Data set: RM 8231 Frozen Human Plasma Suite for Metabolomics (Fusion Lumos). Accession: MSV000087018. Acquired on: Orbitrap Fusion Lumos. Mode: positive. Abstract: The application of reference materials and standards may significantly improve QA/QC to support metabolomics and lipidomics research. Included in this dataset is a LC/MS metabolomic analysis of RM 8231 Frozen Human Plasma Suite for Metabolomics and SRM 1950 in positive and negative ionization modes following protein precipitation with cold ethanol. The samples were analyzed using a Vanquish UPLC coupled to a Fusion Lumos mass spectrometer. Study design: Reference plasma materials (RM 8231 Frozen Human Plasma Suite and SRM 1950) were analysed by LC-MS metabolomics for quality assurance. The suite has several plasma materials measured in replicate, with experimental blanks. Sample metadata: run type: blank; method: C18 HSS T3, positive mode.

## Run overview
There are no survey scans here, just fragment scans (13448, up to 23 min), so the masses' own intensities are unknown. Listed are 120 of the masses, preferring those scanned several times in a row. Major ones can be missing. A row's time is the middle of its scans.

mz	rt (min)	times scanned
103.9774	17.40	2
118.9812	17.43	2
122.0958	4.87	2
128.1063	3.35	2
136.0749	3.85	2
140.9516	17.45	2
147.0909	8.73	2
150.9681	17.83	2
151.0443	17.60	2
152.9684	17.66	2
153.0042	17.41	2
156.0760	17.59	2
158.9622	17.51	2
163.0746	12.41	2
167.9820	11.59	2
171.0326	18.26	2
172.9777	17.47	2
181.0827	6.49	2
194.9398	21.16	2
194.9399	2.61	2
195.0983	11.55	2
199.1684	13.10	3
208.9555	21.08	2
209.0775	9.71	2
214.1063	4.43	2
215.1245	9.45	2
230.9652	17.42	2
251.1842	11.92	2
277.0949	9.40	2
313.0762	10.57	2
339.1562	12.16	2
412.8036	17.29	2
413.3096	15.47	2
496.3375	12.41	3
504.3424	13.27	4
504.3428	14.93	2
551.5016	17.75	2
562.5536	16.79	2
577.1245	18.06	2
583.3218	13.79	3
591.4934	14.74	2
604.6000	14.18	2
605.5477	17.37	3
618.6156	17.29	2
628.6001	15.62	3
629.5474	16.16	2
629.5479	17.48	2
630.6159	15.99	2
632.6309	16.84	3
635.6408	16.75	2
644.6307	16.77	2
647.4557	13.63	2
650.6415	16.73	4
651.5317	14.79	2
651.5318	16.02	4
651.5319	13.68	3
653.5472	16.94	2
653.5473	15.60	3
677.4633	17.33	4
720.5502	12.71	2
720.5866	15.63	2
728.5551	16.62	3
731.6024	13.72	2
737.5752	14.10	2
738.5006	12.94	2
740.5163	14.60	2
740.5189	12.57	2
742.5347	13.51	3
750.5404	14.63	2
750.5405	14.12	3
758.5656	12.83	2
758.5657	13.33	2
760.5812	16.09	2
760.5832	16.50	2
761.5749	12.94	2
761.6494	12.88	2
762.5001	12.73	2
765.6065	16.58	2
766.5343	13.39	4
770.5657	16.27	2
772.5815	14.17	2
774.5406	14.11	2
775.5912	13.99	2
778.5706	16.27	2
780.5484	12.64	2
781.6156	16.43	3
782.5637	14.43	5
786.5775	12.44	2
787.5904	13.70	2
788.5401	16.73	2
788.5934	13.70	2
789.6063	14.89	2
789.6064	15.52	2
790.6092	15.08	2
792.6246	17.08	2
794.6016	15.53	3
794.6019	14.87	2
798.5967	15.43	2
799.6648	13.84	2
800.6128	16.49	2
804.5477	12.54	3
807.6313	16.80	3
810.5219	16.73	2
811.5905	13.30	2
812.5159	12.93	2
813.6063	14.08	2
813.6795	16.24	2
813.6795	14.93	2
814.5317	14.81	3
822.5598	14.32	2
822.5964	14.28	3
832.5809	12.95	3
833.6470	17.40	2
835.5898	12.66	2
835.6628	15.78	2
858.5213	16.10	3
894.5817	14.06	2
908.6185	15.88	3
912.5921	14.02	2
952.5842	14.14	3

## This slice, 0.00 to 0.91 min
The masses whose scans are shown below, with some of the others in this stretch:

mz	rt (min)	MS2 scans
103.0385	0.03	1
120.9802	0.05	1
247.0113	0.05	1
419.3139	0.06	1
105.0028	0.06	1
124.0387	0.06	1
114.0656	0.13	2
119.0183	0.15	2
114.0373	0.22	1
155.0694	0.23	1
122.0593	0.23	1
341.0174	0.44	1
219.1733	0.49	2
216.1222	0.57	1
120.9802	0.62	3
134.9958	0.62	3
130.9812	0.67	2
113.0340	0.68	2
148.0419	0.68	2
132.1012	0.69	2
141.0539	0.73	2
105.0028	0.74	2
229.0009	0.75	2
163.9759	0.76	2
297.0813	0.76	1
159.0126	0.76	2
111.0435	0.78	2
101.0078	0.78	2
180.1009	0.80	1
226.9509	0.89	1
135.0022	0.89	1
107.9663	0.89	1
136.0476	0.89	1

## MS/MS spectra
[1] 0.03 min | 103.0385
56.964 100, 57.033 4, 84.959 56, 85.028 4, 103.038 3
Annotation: Ion formula probably C4H7O3+. The call may need more than this one scan. Some main peaks are unassigned, so the spectrum may be mixed.

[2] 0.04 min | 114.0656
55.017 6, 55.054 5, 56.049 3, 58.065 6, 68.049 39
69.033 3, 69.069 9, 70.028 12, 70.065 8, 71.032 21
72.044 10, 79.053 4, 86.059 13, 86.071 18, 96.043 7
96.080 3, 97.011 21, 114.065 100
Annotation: Neutral losses: CO to 86.071. Assigned product ions: 86.071 C3H8N3+, 70.028 C3H4NO+. Ion C4H8N3O+, likely [M+H]+ of C4H7N3O; structure open.

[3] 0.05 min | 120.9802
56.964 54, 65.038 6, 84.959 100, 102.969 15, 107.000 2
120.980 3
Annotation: Probably not a sample metabolite as such: calcium adduct ion, CaCH5O4+. Confidence 0.56.

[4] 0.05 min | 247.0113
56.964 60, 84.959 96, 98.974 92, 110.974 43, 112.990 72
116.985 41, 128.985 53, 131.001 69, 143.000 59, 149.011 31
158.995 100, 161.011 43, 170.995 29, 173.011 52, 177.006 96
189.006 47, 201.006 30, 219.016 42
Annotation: Probably not a sample metabolite as such: calcium adduct ion, CaC8H10NO4Na+. Confidence 0.54.

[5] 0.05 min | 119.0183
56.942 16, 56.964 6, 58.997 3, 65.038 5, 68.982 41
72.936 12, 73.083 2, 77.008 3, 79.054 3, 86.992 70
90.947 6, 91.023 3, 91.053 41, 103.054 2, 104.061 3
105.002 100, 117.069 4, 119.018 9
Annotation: Probably not a sample metabolite as such: magnesium adduct ion, MgC2H7O4+. Confidence 0.87.

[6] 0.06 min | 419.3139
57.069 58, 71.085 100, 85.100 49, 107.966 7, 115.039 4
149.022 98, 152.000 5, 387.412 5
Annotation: Fragments with one fitting formula: 85.100 C6H13+, 71.085 C5H11+, 57.069 C4H9+. Formula candidates: C26H43O4+, score 0.83. If right, neutral C26H42O4, [M+H]+.

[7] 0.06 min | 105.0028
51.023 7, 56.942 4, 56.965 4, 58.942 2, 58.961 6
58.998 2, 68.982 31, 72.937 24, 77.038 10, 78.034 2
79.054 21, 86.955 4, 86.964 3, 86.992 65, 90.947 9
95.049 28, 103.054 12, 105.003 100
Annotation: Neutral losses: H2O to 86.992, 2 H2O to 68.982.

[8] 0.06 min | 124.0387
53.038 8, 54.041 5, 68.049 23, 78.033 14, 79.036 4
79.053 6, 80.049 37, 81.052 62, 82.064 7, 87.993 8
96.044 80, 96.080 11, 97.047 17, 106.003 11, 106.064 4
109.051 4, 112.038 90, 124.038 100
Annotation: Neutral losses: CO to 96.044, CO2 to 80.049, CH2O2 to 78.033. Fragments: 96.044 C5H6NO+, 80.049 C5H6N+. Ion C6H6NO2+, likely [M+H]+ of C6H5NO2; structure open. Confidence 0.81.

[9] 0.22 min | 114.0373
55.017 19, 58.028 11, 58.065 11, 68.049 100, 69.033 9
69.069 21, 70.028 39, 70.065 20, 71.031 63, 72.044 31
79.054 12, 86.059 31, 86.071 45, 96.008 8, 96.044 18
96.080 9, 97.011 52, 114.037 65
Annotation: Neutral losses: NH3 to 97.011, HNCO to 71.031. Composition C4H5N2O2+; not identified further. What was isolated is the M+1 isotope of that ion.

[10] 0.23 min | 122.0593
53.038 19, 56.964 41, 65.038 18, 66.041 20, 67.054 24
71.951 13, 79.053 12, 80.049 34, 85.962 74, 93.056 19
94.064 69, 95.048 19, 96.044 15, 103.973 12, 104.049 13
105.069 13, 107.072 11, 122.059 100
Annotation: Neutral losses: H2O to 104.049, HCN to 95.048, CO to 94.064, C2H2O to 80.049. Composition C7H8NO+; not identified further. Confidence 0.98.

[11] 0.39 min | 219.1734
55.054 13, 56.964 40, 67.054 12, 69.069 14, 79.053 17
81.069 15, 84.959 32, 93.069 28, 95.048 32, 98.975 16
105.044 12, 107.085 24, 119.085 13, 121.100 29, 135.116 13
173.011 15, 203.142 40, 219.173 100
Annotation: Peaks explained: 203.142 C14H19O+, 121.100 C9H13+, 107.085 C8H11+, 95.048 C6H7O+, 93.069 C7H9+, 79.053 C6H7+. Composition C15H23O+; not identified further. Confidence 1.00.
Structure candidates for C15H24O2 [M+H-H2O]+, most likely first: 28% 3,5-Di-tert-butyl-4-hydroxybenzyl alcohol, CC(C)(C)c1cc(CO)cc(C(C)(C)C)c1O; 72% not listed

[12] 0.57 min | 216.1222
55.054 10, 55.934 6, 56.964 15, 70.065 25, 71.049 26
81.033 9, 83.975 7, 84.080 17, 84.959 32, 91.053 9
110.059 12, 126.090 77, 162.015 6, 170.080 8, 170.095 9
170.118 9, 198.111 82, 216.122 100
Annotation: Neutral losses: H2O to 198.111, C5H8O4 to 84.080, C6H10O4 to 70.065. Ion C10H18NO4+, likely [M+H]+ of C10H17NO4; structure open. Confidence 0.74.

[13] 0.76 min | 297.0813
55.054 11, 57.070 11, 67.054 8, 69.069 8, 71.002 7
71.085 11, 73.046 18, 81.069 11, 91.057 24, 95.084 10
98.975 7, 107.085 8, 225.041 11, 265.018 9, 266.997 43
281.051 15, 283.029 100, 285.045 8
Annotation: Fragments with one fitting formula: 95.084 C7H11+, 81.069 C6H9+, 71.085 C5H11+, 57.070 C4H9+, 55.054 C4H7+.

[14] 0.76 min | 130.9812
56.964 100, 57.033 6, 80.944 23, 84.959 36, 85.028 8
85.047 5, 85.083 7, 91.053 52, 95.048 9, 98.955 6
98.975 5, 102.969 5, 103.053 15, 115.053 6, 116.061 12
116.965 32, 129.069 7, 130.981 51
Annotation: Unknown.

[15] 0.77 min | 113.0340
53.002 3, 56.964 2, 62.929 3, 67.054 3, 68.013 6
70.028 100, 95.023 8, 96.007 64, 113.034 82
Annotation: Neutral losses: NH3 to 96.007, HNCO to 70.028. Tentatively Uracil, O=c1cc[nH]c(=O)[nH]1 (C4H4N2O2, [M+H]+). Confidence 0.61.
Structure candidates for C4H4N2O2 [M+H]+, most likely first: 61% Uracil, O=c1cc[nH]c(=O)[nH]1; 39% not listed

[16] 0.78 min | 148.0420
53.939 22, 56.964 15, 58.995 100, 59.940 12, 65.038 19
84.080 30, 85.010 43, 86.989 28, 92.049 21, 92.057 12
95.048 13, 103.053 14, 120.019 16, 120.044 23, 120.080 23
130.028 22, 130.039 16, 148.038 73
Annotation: Formula candidates: C5H10NO2S+, score 0.53. If right, neutral C5H9NO2S, [M+H]+. Under C5H10NO2S+: assigned ions: 85.010 C4H5S+, 58.995 C2H3S+.

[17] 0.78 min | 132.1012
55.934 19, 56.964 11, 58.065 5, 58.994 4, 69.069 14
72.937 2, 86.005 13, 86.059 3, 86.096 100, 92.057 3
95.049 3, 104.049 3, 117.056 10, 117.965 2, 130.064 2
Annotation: Neutral losses: CH2O2 to 86.096. [M+H]+ of C6H13NO2; a weak lead is Isoleucine, CCC(C)C(N)C(=O)O or something close to it. Confidence 0.53.

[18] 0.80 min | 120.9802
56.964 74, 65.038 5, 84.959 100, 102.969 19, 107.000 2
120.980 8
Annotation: Probably not a sample metabolite as such: calcium adduct ion, CaCH5O4+. Confidence 0.56.

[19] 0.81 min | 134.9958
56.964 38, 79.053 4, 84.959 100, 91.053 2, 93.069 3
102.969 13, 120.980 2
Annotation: Probably not a sample metabolite as such: calcium adduct ion, CaC2H7O4+. Confidence 0.78.

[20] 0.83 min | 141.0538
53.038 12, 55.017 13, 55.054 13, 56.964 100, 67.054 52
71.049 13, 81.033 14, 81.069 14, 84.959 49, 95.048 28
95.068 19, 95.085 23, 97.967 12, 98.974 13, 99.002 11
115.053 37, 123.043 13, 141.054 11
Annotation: Neutral losses: H2O to 123.043, CH2O2 to 95.048, C2H4O2 to 81.033, C2H2O3 to 67.054. Fragment formulas: 95.048 C6H7O+, 67.054 C5H7+. Ion formula probably C7H9O3+. Some main peaks are unassigned, so the spectrum may be mixed.

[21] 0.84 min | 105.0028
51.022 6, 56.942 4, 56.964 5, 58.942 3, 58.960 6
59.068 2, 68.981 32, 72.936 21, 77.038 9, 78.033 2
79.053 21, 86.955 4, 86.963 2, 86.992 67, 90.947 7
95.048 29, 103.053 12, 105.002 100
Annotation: Neutral losses: H2O to 86.992, 2 H2O to 68.981.

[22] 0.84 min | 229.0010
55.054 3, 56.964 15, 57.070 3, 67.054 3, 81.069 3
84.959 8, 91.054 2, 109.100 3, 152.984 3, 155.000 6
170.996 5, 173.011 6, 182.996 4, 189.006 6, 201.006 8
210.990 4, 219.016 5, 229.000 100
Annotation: Neutral losses: H2O to 210.990, CO to 201.006, CH2O2 to 182.996, C2H2O3 to 155.000.

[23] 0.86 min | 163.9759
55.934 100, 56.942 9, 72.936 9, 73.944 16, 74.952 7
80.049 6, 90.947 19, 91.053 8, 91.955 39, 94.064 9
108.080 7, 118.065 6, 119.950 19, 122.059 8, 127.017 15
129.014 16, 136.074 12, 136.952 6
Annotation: Reads as inorganic or metal-containing ion. Confidence 0.80.

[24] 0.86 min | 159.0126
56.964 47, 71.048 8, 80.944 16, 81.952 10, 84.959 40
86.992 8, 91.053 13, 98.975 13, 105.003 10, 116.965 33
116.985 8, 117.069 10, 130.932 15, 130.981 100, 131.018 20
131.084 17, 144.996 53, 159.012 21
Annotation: Neutral losses: CO to 131.018, C2H4 to 130.981, C3H6 to 116.965.

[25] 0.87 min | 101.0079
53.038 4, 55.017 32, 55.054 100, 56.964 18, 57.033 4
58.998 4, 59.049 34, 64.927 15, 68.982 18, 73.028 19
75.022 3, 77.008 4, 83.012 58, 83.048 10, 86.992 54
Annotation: Probably not a sample metabolite as such: magnesium adduct ion, MgC2H5O3+. This scan alone may not settle the call. Confidence 0.95.

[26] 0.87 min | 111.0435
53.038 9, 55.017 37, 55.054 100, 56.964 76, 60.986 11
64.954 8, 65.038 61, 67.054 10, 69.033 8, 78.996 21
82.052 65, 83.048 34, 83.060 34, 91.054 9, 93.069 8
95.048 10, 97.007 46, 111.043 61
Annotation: Neutral losses: CO to 83.048, CO2 to 67.054, CH2O2 to 65.038. Ion C6H7O2+, likely [M+H]+ of C6H6O2; structure open.

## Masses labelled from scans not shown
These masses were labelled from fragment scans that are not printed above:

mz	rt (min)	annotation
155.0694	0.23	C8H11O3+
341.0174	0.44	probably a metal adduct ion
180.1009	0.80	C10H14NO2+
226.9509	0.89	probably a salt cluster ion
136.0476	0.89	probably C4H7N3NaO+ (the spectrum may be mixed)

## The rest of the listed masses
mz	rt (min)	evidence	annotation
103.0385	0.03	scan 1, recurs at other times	tentatively C4H7O3+ (the spectrum may be mixed) (perhaps background, or a peak's tail)
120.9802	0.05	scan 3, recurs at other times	probably a calcium adduct ion (perhaps background, or a peak's tail)
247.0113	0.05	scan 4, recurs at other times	probably a calcium adduct ion (perhaps background, or a peak's tail)
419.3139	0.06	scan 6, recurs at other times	unlabelled (perhaps background, or a peak's tail)
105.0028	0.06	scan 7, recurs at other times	unlabelled (perhaps background, or a peak's tail)
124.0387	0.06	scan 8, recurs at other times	probably C6H5NO2 [M+H]+ (perhaps background, or a peak's tail)
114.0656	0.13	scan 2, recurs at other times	probably C4H7N3O [M+H]+ (perhaps background, or a peak's tail)
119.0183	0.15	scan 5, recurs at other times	probably a magnesium adduct ion (perhaps background, or a peak's tail)
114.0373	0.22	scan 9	perhaps an isotope peak of C4H5N2O2+
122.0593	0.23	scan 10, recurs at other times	C7H8NO+ (perhaps background, or a peak's tail)
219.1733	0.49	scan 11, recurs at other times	C15H23O+ (perhaps background, or a peak's tail)
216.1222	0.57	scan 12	probably C10H17NO4 [M+H]+
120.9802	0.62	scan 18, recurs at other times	probably a calcium adduct ion (perhaps background, or a peak's tail)
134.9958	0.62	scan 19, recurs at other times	probably a calcium adduct ion (perhaps background, or a peak's tail)
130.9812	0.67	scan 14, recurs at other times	unlabelled (perhaps background, or a peak's tail)
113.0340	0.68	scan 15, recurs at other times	tentatively Uracil, C4H4N2O2 [M+H]+ (perhaps background, or a peak's tail)
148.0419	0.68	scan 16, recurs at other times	unlabelled (perhaps background, or a peak's tail)
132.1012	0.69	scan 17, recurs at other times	tentatively Isoleucine or an isomer, C6H13NO2 [M+H]+ (perhaps background, or a peak's tail)
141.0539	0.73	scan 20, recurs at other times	tentatively C7H9O3+ (the spectrum may be mixed) (perhaps background, or a peak's tail)
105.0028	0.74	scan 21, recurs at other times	unlabelled (perhaps background, or a peak's tail)
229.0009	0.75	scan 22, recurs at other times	unlabelled (perhaps background, or a peak's tail)
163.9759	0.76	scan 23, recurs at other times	probably an inorganic or metal-containing ion (perhaps background, or a peak's tail)
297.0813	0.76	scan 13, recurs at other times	unlabelled (perhaps background, or a peak's tail)
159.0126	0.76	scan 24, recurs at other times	unlabelled (perhaps background, or a peak's tail)
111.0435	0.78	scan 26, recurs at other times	probably C6H6O2 [M+H]+ (perhaps background, or a peak's tail)
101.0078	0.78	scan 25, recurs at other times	probably a magnesium adduct ion (perhaps background, or a peak's tail)
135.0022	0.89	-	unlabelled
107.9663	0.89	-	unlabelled